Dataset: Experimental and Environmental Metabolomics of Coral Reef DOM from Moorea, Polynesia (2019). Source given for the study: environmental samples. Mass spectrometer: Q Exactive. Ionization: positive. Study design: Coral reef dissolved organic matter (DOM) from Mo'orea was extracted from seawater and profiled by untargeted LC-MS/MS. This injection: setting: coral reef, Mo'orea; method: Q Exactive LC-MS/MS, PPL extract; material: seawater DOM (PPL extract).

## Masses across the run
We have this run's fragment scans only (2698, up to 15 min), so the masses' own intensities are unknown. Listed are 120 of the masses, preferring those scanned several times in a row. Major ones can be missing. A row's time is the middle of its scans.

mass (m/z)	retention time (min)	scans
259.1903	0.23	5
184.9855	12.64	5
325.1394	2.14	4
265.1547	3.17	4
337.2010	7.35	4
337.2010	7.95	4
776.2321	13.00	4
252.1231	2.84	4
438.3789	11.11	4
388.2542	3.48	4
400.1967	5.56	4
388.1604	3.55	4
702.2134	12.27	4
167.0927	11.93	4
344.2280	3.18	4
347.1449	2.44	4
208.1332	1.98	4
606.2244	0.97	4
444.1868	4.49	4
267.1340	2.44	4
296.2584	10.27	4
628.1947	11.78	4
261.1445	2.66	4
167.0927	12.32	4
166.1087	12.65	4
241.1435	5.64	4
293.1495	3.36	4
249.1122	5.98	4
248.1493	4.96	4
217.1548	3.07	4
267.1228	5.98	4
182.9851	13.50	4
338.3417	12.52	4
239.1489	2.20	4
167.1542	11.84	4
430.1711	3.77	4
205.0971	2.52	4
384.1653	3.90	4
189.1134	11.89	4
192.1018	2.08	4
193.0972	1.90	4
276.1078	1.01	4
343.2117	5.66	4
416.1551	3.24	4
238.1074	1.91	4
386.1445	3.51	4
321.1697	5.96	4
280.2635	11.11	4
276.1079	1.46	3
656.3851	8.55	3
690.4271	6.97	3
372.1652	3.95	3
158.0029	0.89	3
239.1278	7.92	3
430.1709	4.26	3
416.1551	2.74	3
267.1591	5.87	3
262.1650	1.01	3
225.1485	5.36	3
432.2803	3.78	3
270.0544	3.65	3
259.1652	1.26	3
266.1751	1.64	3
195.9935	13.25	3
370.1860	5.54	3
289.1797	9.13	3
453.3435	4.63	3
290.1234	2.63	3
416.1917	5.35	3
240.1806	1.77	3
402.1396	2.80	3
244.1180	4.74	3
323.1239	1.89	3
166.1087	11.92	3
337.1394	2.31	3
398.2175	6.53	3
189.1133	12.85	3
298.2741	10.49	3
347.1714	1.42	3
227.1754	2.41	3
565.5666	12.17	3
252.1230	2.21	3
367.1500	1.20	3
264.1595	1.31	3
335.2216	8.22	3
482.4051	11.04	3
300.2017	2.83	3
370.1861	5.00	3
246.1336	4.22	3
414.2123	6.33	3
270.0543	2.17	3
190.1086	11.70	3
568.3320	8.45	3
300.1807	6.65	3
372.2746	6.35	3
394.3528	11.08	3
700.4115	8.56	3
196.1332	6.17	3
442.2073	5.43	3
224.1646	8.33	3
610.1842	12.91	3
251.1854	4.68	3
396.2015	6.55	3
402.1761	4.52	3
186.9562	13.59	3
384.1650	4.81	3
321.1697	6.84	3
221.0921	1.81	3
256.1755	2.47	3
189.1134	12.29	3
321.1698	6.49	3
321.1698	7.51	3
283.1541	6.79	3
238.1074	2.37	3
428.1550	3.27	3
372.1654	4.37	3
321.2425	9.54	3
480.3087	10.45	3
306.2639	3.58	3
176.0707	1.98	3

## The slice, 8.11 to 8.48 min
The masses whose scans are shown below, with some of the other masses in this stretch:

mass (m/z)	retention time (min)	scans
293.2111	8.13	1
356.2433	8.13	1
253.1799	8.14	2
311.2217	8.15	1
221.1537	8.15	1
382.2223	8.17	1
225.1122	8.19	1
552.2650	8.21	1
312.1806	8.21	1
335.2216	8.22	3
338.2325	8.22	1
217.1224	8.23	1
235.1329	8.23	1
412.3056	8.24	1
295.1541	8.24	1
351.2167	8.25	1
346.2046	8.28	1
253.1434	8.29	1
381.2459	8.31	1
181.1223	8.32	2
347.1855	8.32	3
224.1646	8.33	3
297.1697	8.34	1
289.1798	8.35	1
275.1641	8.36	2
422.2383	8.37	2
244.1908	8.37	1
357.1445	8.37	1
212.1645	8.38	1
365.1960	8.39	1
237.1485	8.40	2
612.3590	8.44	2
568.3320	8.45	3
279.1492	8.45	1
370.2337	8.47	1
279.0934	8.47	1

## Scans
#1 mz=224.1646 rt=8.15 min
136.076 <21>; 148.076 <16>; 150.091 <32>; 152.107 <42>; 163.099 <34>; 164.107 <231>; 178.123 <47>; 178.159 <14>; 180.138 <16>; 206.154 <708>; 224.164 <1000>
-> Ion formula C13H22NO2+; adduct and structure open. (p = 1.00).
Assigned peaks:
- 150.091: C9H12NO+ (C4H10O lost)
- 152.107: C9H14NO+ (C4H8O lost)
- 164.107: C10H14NO+ (C3H8O lost)
- 178.123: C11H16NO+ (C2H6O lost)
- 206.154: C13H20NO+ (H2O lost)
- 224.164: precursor

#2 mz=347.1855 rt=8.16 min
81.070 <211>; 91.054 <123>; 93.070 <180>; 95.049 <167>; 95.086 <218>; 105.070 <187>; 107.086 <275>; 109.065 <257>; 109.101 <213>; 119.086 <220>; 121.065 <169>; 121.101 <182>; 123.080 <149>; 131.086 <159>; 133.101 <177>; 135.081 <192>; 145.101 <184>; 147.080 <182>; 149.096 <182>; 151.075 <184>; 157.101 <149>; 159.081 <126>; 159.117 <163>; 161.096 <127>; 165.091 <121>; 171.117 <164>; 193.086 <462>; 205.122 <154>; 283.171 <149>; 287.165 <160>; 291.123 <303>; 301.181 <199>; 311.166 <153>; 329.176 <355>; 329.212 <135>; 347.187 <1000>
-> Ion formula C20H27O5+; adduct and structure open. (p = 1.00).
Assigned peaks:
- 81.070: C6H9+
- 91.054: C7H7+
- 93.070: C7H9+
- 95.049: C6H7O+
- 95.086: C7H11+
- 105.070: C8H9+
- 107.086: C8H11+
- 109.065: C7H9O+
- 109.101: C8H13+
- 119.086: C9H11+
- 121.065: C8H9O+
- 123.080: C8H11O+
- 131.086: C10H11+
- 133.101: C10H13+
- 135.081: C9H11O+
- 145.101: C11H13+
- 147.080: C10H11O+
- 149.096: C10H13O+ (C10H14O4 lost)
- 151.075: C9H11O2+ (C11H16O3 lost)
- 157.101: C12H13+ (C8H14O5 lost)
- 159.081: C11H11O+ (C9H16O4 lost)
- 159.117: C12H15+ (C8H12O5 lost)
- 161.096: C11H13O+ (C9H14O4 lost)
- 165.091: C10H13O2+ (C10H14O3 lost)
- 171.117: C13H15+ (C7H12O5 lost)
- 193.086: C11H13O3+ (C9H14O2 lost)
- 205.122: C13H17O2+ (C7H10O3 lost)
- 291.123: C16H19O5+ (C4H8 lost)
- 347.187: precursor

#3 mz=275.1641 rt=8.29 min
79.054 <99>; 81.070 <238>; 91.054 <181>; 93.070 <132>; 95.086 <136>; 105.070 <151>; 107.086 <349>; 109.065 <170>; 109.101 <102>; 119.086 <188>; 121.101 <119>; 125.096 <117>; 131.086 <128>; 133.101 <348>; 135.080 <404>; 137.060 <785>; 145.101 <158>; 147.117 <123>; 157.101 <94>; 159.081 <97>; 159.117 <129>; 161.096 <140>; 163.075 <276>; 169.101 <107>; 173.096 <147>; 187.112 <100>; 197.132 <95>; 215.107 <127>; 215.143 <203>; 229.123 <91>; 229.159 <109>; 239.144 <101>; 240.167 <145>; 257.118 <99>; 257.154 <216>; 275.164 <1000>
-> Ion formula C17H23O3+; adduct and structure open. (p = 1.00).
Assigned peaks:
- 79.054: C6H7+ (C11H16O3 lost)
- 81.070: C6H9+ (C11H14O3 lost)
- 91.054: C7H7+ (C10H16O3 lost)
- 93.070: C7H9+ (C10H14O3 lost)
- 95.086: C7H11+ (C10H12O3 lost)
- 105.070: C8H9+ (C9H14O3 lost)
- 107.086: C8H11+ (C9H12O3 lost)
- 109.065: C7H9O+ (C10H14O2 lost)
- 109.101: C8H13+ (C9H10O3 lost)
- 119.086: C9H11+ (C8H12O3 lost)
- 125.096: C8H13O+ (C9H10O2 lost)
- 131.086: C10H11+ (C7H12O3 lost)
- 133.101: C10H13+ (C7H10O3 lost)
- 135.080: C9H11O+ (C8H12O2 lost)
- 137.060: C8H9O2+ (C9H14O lost)
- 145.101: C11H13+ (C6H10O3 lost)
- 147.117: C11H15+ (C6H8O3 lost)
- 157.101: C12H13+ (C5H10O3 lost)
- 159.081: C11H11O+ (C6H12O2 lost)
- 159.117: C12H15+ (C5H8O3 lost)
- 161.096: C11H13O+ (C6H10O2 lost)
- 163.075: C10H11O2+ (C7H12O lost)
- 169.101: C13H13+ (C4H10O3 lost)
- 173.096: C12H13O+ (C5H10O2 lost)
- 187.112: C13H15O+ (C4H8O2 lost)
- 197.132: C15H17+ (C2H6O3 lost)
- 215.107: C14H15O2+ (C3H8O lost)
- 215.143: C15H19O+ (C2H4O2 lost)
- 229.123: C15H17O2+ (C2H6O lost)
- 229.159: C16H21O+ (CH2O2 lost)
- 239.144: C17H19O+ (2 H2O lost)
- 257.154: C17H21O2+ (H2O lost)
- 275.164: precursor

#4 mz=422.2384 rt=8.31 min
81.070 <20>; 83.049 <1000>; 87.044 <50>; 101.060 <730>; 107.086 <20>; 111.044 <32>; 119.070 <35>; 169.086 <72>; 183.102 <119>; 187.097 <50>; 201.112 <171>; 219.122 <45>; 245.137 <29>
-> Ion C19H36NO9+, likely [M+NH4]+ of C19H32O9; structure open. (p = 0.96).
Assigned peaks:
- 83.049: C5H7O+
- 87.044: C4H7O2+
- 101.060: C5H9O2+
- 169.086: C9H13O3+
- 183.102: C10H15O3+
- 187.097: C9H15O4+
- 201.112: C10H17O4+
- 219.122: C10H19O5+

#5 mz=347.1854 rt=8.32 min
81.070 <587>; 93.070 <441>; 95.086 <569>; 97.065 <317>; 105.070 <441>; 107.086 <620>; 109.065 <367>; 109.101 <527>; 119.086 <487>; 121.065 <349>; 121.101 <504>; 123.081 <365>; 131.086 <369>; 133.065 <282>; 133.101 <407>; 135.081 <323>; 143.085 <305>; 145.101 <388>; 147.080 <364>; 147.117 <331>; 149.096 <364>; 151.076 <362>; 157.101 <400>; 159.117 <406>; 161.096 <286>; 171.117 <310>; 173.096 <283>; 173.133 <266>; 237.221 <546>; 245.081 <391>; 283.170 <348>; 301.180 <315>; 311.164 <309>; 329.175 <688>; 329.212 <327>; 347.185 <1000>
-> Ion formula C20H27O5+; adduct and structure open. (p = 1.00).
Assigned peaks:
- 81.070: C6H9+
- 93.070: C7H9+
- 95.086: C7H11+
- 97.065: C6H9O+
- 105.070: C8H9+
- 107.086: C8H11+
- 109.065: C7H9O+
- 109.101: C8H13+
- 119.086: C9H11+
- 121.065: C8H9O+
- 123.081: C8H11O+
- 131.086: C10H11+
- 133.065: C9H9O+
- 133.101: C10H13+
- 135.081: C9H11O+
- 143.085: C11H11+
- 145.101: C11H13+
- 147.080: C10H11O+
- 147.117: C11H15+
- 149.096: C10H13O+ (C10H14O4 lost)
- 151.076: C9H11O2+ (C11H16O3 lost)
- 157.101: C12H13+ (C8H14O5 lost)
- 159.117: C12H15+ (C8H12O5 lost)
- 161.096: C11H13O+ (C9H14O4 lost)
- 171.117: C13H15+ (C7H12O5 lost)
- 173.096: C12H13O+ (C8H14O4 lost)
- 173.133: C13H17+ (C7H10O5 lost)
- 245.081: C14H13O4+ (C6H14O lost)
- 283.170: C19H23O2+ (CH2O2 + H2O lost)
- 301.180: C19H25O3+ (CH2O2 lost)
- 311.164: C20H23O3+ (2 H2O lost)
- 329.175: C20H25O4+ (H2O lost)
- 347.185: precursor

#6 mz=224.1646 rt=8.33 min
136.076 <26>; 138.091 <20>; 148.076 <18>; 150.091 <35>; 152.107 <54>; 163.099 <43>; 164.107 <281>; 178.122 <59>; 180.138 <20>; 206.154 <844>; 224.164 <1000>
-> Ion C13H22NO2+, likely [M+H]+ of C13H21NO2; structure open. (p = 0.86).
Assigned peaks:
- 150.091: C9H12NO+ (C4H10O lost)
- 152.107: C9H14NO+ (C4H8O lost)
- 164.107: C10H14NO+ (C3H8O lost)
- 178.122: C11H16NO+ (C2H6O lost)
- 206.154: C13H20NO+ (H2O lost)
- 224.164: precursor

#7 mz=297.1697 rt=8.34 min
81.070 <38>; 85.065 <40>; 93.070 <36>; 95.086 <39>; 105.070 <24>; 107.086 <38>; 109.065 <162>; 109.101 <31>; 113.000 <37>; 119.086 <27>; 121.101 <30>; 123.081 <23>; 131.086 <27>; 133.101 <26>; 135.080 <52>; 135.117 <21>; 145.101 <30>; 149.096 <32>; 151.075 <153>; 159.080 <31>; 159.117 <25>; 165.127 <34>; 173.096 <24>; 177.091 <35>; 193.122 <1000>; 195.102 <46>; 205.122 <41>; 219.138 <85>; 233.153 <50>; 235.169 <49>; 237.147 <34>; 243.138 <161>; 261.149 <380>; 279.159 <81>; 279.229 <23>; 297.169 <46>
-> Ion formula C16H25O5+; adduct and structure open. (p = 1.00).
Assigned peaks:
- 109.065: C7H9O+ (C9H16O4 lost)
- 135.080: C9H11O+ (C7H14O4 lost)
- 151.075: C9H11O2+ (C7H14O3 lost)
- 193.122: C12H17O2+ (C4H8O3 lost)
- 195.102: C11H15O3+ (C5H10O2 lost)
- 205.122: C13H17O2+ (C3H8O3 lost)
- 219.138: C14H19O2+ (C2H6O3 lost)
- 233.153: C15H21O2+ (CH2O2 + H2O lost)
- 235.169: C15H23O2+ (CH2O3 lost)
- 243.138: C16H19O2+ (3 H2O lost)
- 261.149: C16H21O3+ (2 H2O lost)
- 279.159: C16H23O4+ (H2O lost)
- 297.169: precursor

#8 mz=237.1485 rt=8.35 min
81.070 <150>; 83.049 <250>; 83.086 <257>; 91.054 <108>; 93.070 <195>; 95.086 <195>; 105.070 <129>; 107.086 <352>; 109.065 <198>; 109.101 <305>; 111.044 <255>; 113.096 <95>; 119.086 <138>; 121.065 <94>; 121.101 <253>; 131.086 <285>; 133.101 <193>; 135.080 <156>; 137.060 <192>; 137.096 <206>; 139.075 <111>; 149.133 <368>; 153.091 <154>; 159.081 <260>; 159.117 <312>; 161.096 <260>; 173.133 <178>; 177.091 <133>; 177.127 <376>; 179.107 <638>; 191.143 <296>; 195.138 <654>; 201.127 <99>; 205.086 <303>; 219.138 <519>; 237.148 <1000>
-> Ion C14H21O3+, likely [M+H]+ of C14H20O3; structure open. (p = 0.77).
Assigned peaks:
- 81.070: C6H9+ (C8H12O3 lost)
- 83.049: C5H7O+ (C9H14O2 lost)
- 83.086: C6H11+ (C8H10O3 lost)
- 91.054: C7H7+ (C7H14O3 lost)
- 93.070: C7H9+ (C7H12O3 lost)
- 95.086: C7H11+ (C7H10O3 lost)
- 105.070: C8H9+ (C6H12O3 lost)
- 107.086: C8H11+ (C6H10O3 lost)
- 109.065: C7H9O+ (C7H12O2 lost)
- 109.101: C8H13+ (C6H8O3 lost)
- 111.044: C6H7O2+ (C8H14O lost)
- 113.096: C7H13O+ (C7H8O2 lost)
- 119.086: C9H11+ (C5H10O3 lost)
- 121.065: C8H9O+ (C6H12O2 lost)
- 131.086: C10H11+ (C4H10O3 lost)
- 133.101: C10H13+ (C4H8O3 lost)
- 135.080: C9H11O+ (C5H10O2 lost)
- 137.060: C8H9O2+ (C6H12O lost)
- 137.096: C9H13O+ (C5H8O2 lost)
- 139.075: C8H11O2+ (C6H10O lost)
- 149.133: C11H17+ (C3H4O3 lost)
- 153.091: C9H13O2+ (C5H8O lost)
- 159.081: C11H11O+
- 159.117: C12H15+ (C2H6O3 lost)
- 161.096: C11H13O+ (C3H8O2 lost)
- 173.133: C13H17+ (CH2O2 + H2O lost)
- 177.091: C11H13O2+ (C3H8O lost)
- 177.127: C12H17O+ (C2H4O2 lost)
- 179.107: C11H15O2+ (C3H6O lost)
- 191.143: C13H19O+ (CH2O2 lost)
- 195.138: C12H19O2+ (C2H2O lost)
- 201.127: C14H17O+ (2 H2O lost)
- 219.138: C14H19O2+ (H2O lost)
- 237.148: precursor

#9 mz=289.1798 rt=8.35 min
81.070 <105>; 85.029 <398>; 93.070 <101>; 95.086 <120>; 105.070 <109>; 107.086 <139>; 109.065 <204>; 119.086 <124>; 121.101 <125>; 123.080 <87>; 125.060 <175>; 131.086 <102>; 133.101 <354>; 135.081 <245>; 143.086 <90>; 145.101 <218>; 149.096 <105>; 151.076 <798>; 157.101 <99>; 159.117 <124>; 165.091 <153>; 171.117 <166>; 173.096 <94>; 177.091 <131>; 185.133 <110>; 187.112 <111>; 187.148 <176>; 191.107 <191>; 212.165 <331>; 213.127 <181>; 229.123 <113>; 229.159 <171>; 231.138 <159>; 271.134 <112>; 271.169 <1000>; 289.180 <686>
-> Ion formula C18H25O3+; adduct and structure open. (p = 1.00).
Assigned peaks:
- 81.070: C6H9+
- 85.029: C4H5O2+
- 93.070: C7H9+ (C11H16O3 lost)
- 95.086: C7H11+ (C11H14O3 lost)
- 105.070: C8H9+ (C10H16O3 lost)
- 107.086: C8H11+ (C10H14O3 lost)
- 109.065: C7H9O+ (C11H16O2 lost)
- 119.086: C9H11+ (C9H14O3 lost)
- 123.080: C8H11O+ (C10H14O2 lost)
- 125.060: C7H9O2+ (C11H16O lost)
- 131.086: C10H11+ (C8H14O3 lost)
- 133.101: C10H13+ (C8H12O3 lost)
- 135.081: C9H11O+ (C9H14O2 lost)
- 143.086: C11H11+ (C7H14O3 lost)
- 145.101: C11H13+ (C7H12O3 lost)
- 149.096: C10H13O+ (C8H12O2 lost)
- 151.076: C9H11O2+ (C9H14O lost)
- 157.101: C12H13+ (C6H12O3 lost)
- 159.117: C12H15+ (C6H10O3 lost)
- 165.091: C10H13O2+ (C8H12O lost)
- 171.117: C13H15+ (C5H10O3 lost)
- 173.096: C12H13O+ (C6H12O2 lost)
- 177.091: C11H13O2+ (C7H12O lost)
- 185.133: C14H17+ (C4H8O3 lost)
- 187.112: C13H15O+ (C5H10O2 lost)
- 187.148: C14H19+ (C4H6O3 lost)
- 191.107: C12H15O2+ (C6H10O lost)
- 213.127: C15H17O+ (C3H8O2 lost)
- 229.123: C15H17O2+ (C3H8O lost)
- 229.159: C16H21O+ (C2H4O2 lost)
- 231.138: C15H19O2+ (C3H6O lost)
- 271.169: C18H23O2+ (H2O lost)
- 289.180: precursor

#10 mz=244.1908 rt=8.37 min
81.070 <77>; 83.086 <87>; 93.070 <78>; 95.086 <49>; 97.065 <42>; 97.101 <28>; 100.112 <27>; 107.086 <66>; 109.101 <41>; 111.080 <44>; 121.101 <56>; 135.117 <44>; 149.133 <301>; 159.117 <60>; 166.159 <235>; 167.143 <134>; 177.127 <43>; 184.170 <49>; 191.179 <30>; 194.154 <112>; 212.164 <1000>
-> Ion C13H26NO3+, likely [M+H]+ of C13H25NO3; structure open. (p = 1.00).
Assigned peaks:
- 81.070: C6H9+ (C7H17NO3 lost)
- 83.086: C6H11+ (C7H15NO3 lost)
- 93.070: C7H9+
- 95.086: C7H11+ (C6H15NO3 lost)
- 97.065: C6H9O+ (C7H17NO2 lost)
- 107.086: C8H11+
- 109.101: C8H13+ (C5H13NO3 lost)
- 111.080: C7H11O+ (C6H15NO2 lost)
- 135.117: C10H15+
- 149.133: C11H17+
- 159.117: C12H15+
- 166.159: C11H20N+ (C2H6O3 lost)
- 167.143: C11H19O+ (C2H7NO2 lost)
- 177.127: C12H17O+
- 184.170: C11H22NO+ (C2H4O2 lost)
- 194.154: C12H20NO+
- 212.164: C12H22NO2+ (CH4O lost)

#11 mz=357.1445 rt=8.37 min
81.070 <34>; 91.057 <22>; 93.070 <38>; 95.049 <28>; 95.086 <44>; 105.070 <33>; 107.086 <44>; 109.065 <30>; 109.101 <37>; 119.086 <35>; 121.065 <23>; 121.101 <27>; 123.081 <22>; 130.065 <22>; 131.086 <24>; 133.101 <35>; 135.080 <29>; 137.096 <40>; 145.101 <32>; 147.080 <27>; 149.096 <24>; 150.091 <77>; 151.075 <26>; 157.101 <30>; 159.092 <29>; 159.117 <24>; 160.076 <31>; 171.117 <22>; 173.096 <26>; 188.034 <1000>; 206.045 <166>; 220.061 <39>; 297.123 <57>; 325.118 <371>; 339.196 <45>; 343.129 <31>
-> Ion formula probably C19H21N2O5+. (p = 0.85).
Assigned peaks:
- 95.086: C7H11+
- 107.086: C8H11+
- 137.096: C9H13O+
- 150.091: C9H12NO+
- 188.034: C10H6NO3+ (C9H15NO2 lost)
- 206.045: C10H8NO4+ (C9H13NO lost)
- 297.123: C17H17N2O3+ (C2H4O2 lost)
- 325.118: C18H17N2O4+ (CH4O lost)

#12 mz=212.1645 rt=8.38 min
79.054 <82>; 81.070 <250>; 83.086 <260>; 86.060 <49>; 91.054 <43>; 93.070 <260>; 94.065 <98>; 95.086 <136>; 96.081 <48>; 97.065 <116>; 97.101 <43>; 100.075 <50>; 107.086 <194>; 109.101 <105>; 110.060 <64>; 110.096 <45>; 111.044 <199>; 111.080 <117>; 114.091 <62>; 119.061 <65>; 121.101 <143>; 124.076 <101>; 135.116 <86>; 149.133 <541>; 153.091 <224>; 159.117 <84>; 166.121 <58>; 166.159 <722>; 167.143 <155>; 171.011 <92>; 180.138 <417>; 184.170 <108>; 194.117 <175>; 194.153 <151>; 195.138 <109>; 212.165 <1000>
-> Ion formula C12H22NO2+; adduct and structure open. (p = 1.00).
Assigned peaks:
- 79.054: C6H7+ (C6H15NO2 lost)
- 81.070: C6H9+ (C6H13NO2 lost)
- 83.086: C6H11+ (C6H11NO2 lost)
- 86.060: C4H8NO+ (C8H14O lost)
- 91.054: C7H7+
- 93.070: C7H9+ (C5H13NO2 lost)
- 94.065: C6H8N+ (C6H14O2 lost)
- 95.086: C7H11+ (C5H11NO2 lost)
- 96.081: C6H10N+ (C6H12O2 lost)
- 97.065: C6H9O+ (C6H13NO lost)
- 97.101: C7H13+ (C5H9NO2 lost)
- 100.075: C5H10NO+ (C7H12O lost)
- 107.086: C8H11+ (C4H11NO2 lost)
- 109.101: C8H13+ (C4H9NO2 lost)
- 110.060: C6H8NO+ (C6H14O lost)
- 110.096: C7H12N+ (C5H10O2 lost)
- 111.044: C6H7O2+ (C6H15N lost)
- 111.080: C7H11O+ (C5H11NO lost)
- 114.091: C6H12NO+ (C6H10O lost)
- 124.076: C7H10NO+ (C5H12O lost)
- 135.116: C10H15+ (C2H7NO2 lost)
- 149.133: C11H17+ (CH5NO2 lost)
- 153.091: C9H13O2+ (C3H9N lost)
- 159.117: C12H15+ (2 H2O + NH3 lost)
- 166.159: C11H20N+ (CH2O2 lost)
- 167.143: C11H19O+ (CH3NO lost)
- 180.138: C11H18NO+ (CH4O lost)
- 184.170: C11H22NO+ (CO lost)
- 194.153: C12H20NO+ (H2O lost)
- 195.138: C12H19O2+ (NH3 lost)
- 212.165: precursor

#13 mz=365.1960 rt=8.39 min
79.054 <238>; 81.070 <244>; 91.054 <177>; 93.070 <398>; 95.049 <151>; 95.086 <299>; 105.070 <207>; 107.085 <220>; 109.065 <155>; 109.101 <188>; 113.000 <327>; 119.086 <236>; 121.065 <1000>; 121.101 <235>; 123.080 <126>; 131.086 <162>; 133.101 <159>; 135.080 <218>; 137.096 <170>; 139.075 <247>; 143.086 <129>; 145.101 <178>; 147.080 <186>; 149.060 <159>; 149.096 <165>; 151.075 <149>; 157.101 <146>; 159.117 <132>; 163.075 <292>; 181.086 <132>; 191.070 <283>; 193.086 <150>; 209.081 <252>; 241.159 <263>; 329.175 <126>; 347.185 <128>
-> Ion C20H29O6+, likely [M+H]+ of C20H28O6; structure open. (p = 0.92).
Assigned peaks:
- 79.054: C6H7+
- 81.070: C6H9+
- 91.054: C7H7+
- 93.070: C7H9+
- 95.049: C6H7O+
- 95.086: C7H11+
- 105.070: C8H9+
- 107.085: C8H11+
- 109.065: C7H9O+
- 109.101: C8H13+
- 119.086: C9H11+
- 121.065: C8H9O+
- 123.080: C8H11O+
- 131.086: C10H11+
- 133.101: C10H13+
- 135.080: C9H11O+
- 137.096: C9H13O+
- 139.075: C8H11O2+
- 143.086: C11H11+
- 145.101: C11H13+
- 147.080: C10H11O+
- 149.060: C9H9O2+
- 149.096: C10H13O+
- 151.075: C9H11O2+
- 157.101: C12H13+
- 159.117: C12H15+
- 163.075: C10H11O2+
- 181.086: C10H13O3+ (C10H16O3 lost)
- 191.070: C11H11O3+ (C9H18O3 lost)
- 193.086: C11H13O3+ (C9H16O3 lost)
- 209.081: C11H13O4+ (C9H16O2 lost)
- 241.159: C17H21O+ (C3H8O5 lost)
- 329.175: C20H25O4+ (2 H2O lost)
- 347.185: C20H27O5+ (H2O lost)

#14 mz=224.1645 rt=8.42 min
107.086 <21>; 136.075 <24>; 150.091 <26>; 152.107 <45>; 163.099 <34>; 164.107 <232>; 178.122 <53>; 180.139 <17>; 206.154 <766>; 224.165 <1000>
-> Ion C13H22NO2+, likely [M+H]+ of C13H21NO2; structure open. (p = 0.85).
Assigned peaks:
- 152.107: C9H14NO+ (C4H8O lost)
- 164.107: C10H14NO+ (C3H8O lost)
- 178.122: C11H16NO+ (C2H6O lost)
- 206.154: C13H20NO+ (H2O lost)
- 224.165: precursor

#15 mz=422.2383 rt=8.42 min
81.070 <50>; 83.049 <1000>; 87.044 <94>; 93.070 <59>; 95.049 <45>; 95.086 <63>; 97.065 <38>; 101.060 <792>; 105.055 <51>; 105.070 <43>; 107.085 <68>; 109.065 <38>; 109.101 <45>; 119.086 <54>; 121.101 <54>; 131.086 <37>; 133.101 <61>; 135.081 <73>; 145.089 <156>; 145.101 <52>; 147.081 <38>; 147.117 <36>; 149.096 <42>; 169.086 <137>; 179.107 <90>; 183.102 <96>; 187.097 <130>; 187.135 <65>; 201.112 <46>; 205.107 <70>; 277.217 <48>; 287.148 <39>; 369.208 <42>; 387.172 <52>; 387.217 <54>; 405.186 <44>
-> Ion C19H36NO9+, likely [M+NH4]+ of C19H32O9; structure open. (p = 0.91).
Assigned peaks:
- 81.070: C6H9+
- 83.049: C5H7O+
- 87.044: C4H7O2+
- 93.070: C7H9+
- 95.049: C6H7O+
- 95.086: C7H11+
- 101.060: C5H9O2+
- 105.055: C4H9O3+
- 105.070: C8H9+
- 107.085: C8H11+
- 109.101: C8H13+
- 119.086: C9H11+
- 133.101: C10H13+
- 135.081: C9H11O+
- 145.101: C11H13+
- 149.096: C10H13O+
- 169.086: C9H13O3+
- 179.107: C11H15O2+
- 183.102: C10H15O3+
- 187.097: C9H15O4+
- 201.112: C10H17O4+
- 205.107: C9H17O5+
- 277.217: C18H29O2+

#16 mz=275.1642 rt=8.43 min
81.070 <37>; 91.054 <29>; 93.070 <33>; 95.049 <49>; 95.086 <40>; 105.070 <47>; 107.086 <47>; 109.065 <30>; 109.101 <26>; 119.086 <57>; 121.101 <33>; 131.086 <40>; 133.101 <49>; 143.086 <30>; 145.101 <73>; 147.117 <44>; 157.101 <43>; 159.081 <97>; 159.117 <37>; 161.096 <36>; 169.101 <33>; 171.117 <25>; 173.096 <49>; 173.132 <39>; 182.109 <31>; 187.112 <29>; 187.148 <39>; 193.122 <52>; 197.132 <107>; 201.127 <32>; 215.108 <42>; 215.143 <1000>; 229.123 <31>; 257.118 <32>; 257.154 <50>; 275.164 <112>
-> Ion formula C17H23O3+; adduct and structure open. (p = 1.00).
Assigned peaks:
- 95.049: C6H7O+ (C11H16O2 lost)
- 105.070: C8H9+ (C9H14O3 lost)
- 107.086: C8H11+ (C9H12O3 lost)
- 119.086: C9H11+ (C8H12O3 lost)
- 131.086: C10H11+ (C7H12O3 lost)
- 133.101: C10H13+ (C7H10O3 lost)
- 145.101: C11H13+ (C6H10O3 lost)
- 147.117: C11H15+ (C6H8O3 lost)
- 157.101: C12H13+ (C5H10O3 lost)
- 159.081: C11H11O+ (C6H12O2 lost)
- 173.096: C12H13O+ (C5H10O2 lost)
- 193.122: C12H17O2+ (C5H6O lost)
- 197.132: C15H17+ (C2H6O3 lost)
- 215.143: C15H19O+ (C2H4O2 lost)
- 257.154: C17H21O2+ (H2O lost)
- 275.164: precursor

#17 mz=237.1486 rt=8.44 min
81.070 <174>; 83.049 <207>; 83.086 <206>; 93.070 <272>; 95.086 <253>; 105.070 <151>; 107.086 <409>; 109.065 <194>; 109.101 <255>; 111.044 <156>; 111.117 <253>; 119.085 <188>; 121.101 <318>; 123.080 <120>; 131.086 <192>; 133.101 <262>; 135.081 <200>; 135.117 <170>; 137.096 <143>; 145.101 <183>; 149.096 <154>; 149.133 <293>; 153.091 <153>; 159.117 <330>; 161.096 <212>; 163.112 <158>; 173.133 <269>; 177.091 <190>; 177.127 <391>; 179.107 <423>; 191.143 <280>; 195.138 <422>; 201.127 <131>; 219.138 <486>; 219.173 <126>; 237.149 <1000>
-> Ion formula C14H21O3+; adduct and structure open. (p = 1.00).
Assigned peaks:
- 81.070: C6H9+ (C8H12O3 lost)
- 83.049: C5H7O+ (C9H14O2 lost)
- 83.086: C6H11+ (C8H10O3 lost)
- 93.070: C7H9+ (C7H12O3 lost)
- 95.086: C7H11+ (C7H10O3 lost)
- 105.070: C8H9+ (C6H12O3 lost)
- 107.086: C8H11+ (C6H10O3 lost)
- 109.065: C7H9O+ (C7H12O2 lost)
- 109.101: C8H13+ (C6H8O3 lost)
- 111.044: C6H7O2+ (C8H14O lost)
- 111.117: C8H15+ (C6H6O3 lost)
- 119.085: C9H11+ (C5H10O3 lost)
- 123.080: C8H11O+ (C6H10O2 lost)
- 131.086: C10H11+ (C4H10O3 lost)
- 133.101: C10H13+ (C4H8O3 lost)
- 135.081: C9H11O+ (C5H10O2 lost)
- 135.117: C10H15+ (C4H6O3 lost)
- 137.096: C9H13O+ (C5H8O2 lost)
- 145.101: C11H13+ (C3H8O3 lost)
- 149.096: C10H13O+ (C4H8O2 lost)
- 149.133: C11H17+ (C3H4O3 lost)
- 153.091: C9H13O2+ (C5H8O lost)
- 159.117: C12H15+ (C2H6O3 lost)
- 161.096: C11H13O+ (C3H8O2 lost)
- 163.112: C11H15O+ (C3H6O2 lost)
- 173.133: C13H17+ (CH2O2 + H2O lost)
- 177.091: C11H13O2+ (C3H8O lost)
- 177.127: C12H17O+ (C2H4O2 lost)
- 179.107: C11H15O2+ (C3H6O lost)
- 191.143: C13H19O+ (CH2O2 lost)
- 195.138: C12H19O2+ (C2H2O lost)
- 201.127: C14H17O+ (2 H2O lost)
- 219.138: C14H19O2+ (H2O lost)
- 237.149: precursor

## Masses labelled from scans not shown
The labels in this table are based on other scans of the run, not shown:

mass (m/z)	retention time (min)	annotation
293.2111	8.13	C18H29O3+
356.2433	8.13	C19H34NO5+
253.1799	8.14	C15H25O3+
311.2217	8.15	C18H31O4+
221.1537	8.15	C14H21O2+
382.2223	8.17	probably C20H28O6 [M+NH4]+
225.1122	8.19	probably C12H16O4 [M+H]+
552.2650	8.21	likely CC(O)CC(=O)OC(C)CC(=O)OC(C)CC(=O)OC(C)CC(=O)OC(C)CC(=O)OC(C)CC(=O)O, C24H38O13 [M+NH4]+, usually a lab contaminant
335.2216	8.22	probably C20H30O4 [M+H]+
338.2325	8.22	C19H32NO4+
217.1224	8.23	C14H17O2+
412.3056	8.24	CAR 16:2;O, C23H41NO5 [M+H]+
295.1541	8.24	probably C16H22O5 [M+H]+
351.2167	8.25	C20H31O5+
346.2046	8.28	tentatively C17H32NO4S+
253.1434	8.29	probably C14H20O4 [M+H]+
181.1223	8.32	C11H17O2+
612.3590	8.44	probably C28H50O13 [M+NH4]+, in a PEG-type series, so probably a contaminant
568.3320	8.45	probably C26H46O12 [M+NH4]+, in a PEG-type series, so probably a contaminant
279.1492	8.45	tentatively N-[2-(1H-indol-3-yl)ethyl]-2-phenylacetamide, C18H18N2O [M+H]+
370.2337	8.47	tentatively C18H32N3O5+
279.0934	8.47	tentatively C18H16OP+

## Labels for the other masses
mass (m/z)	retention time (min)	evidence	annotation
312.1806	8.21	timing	probably [M+NH4]+ of the molecule that gives 295.1541 (C16H22O5)
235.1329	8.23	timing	probably [M+H-H2O]+ of the molecule that gives 253.1434 (C14H20O4)
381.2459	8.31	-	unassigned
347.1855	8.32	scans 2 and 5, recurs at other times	C20H27O5+ (perhaps background, or a peak's tail)
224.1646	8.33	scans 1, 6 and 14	probably C13H21NO2 [M+H]+
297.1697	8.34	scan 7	C16H25O5+
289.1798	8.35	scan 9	C18H25O3+
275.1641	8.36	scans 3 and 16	C17H23O3+
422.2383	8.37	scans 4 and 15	probably C19H32O9 [M+NH4]+
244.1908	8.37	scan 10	probably C13H25NO3 [M+H]+
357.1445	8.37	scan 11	tentatively C19H21N2O5+
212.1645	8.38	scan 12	C12H22NO2+
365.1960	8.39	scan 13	probably C20H28O6 [M+H]+
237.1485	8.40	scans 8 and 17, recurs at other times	probably C14H20O3 [M+H]+ (perhaps background, or a peak's tail)

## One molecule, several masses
- At 8.24 min, 2 masses probably come from one molecule, C16H22O5: 295.1541 [M+H]+ and 312.1806 [M+NH4]+.
- At 8.29 min, 2 masses probably come from one molecule, C14H20O4: 253.1434 [M+H]+ and 235.1329 [M+H-H2O]+.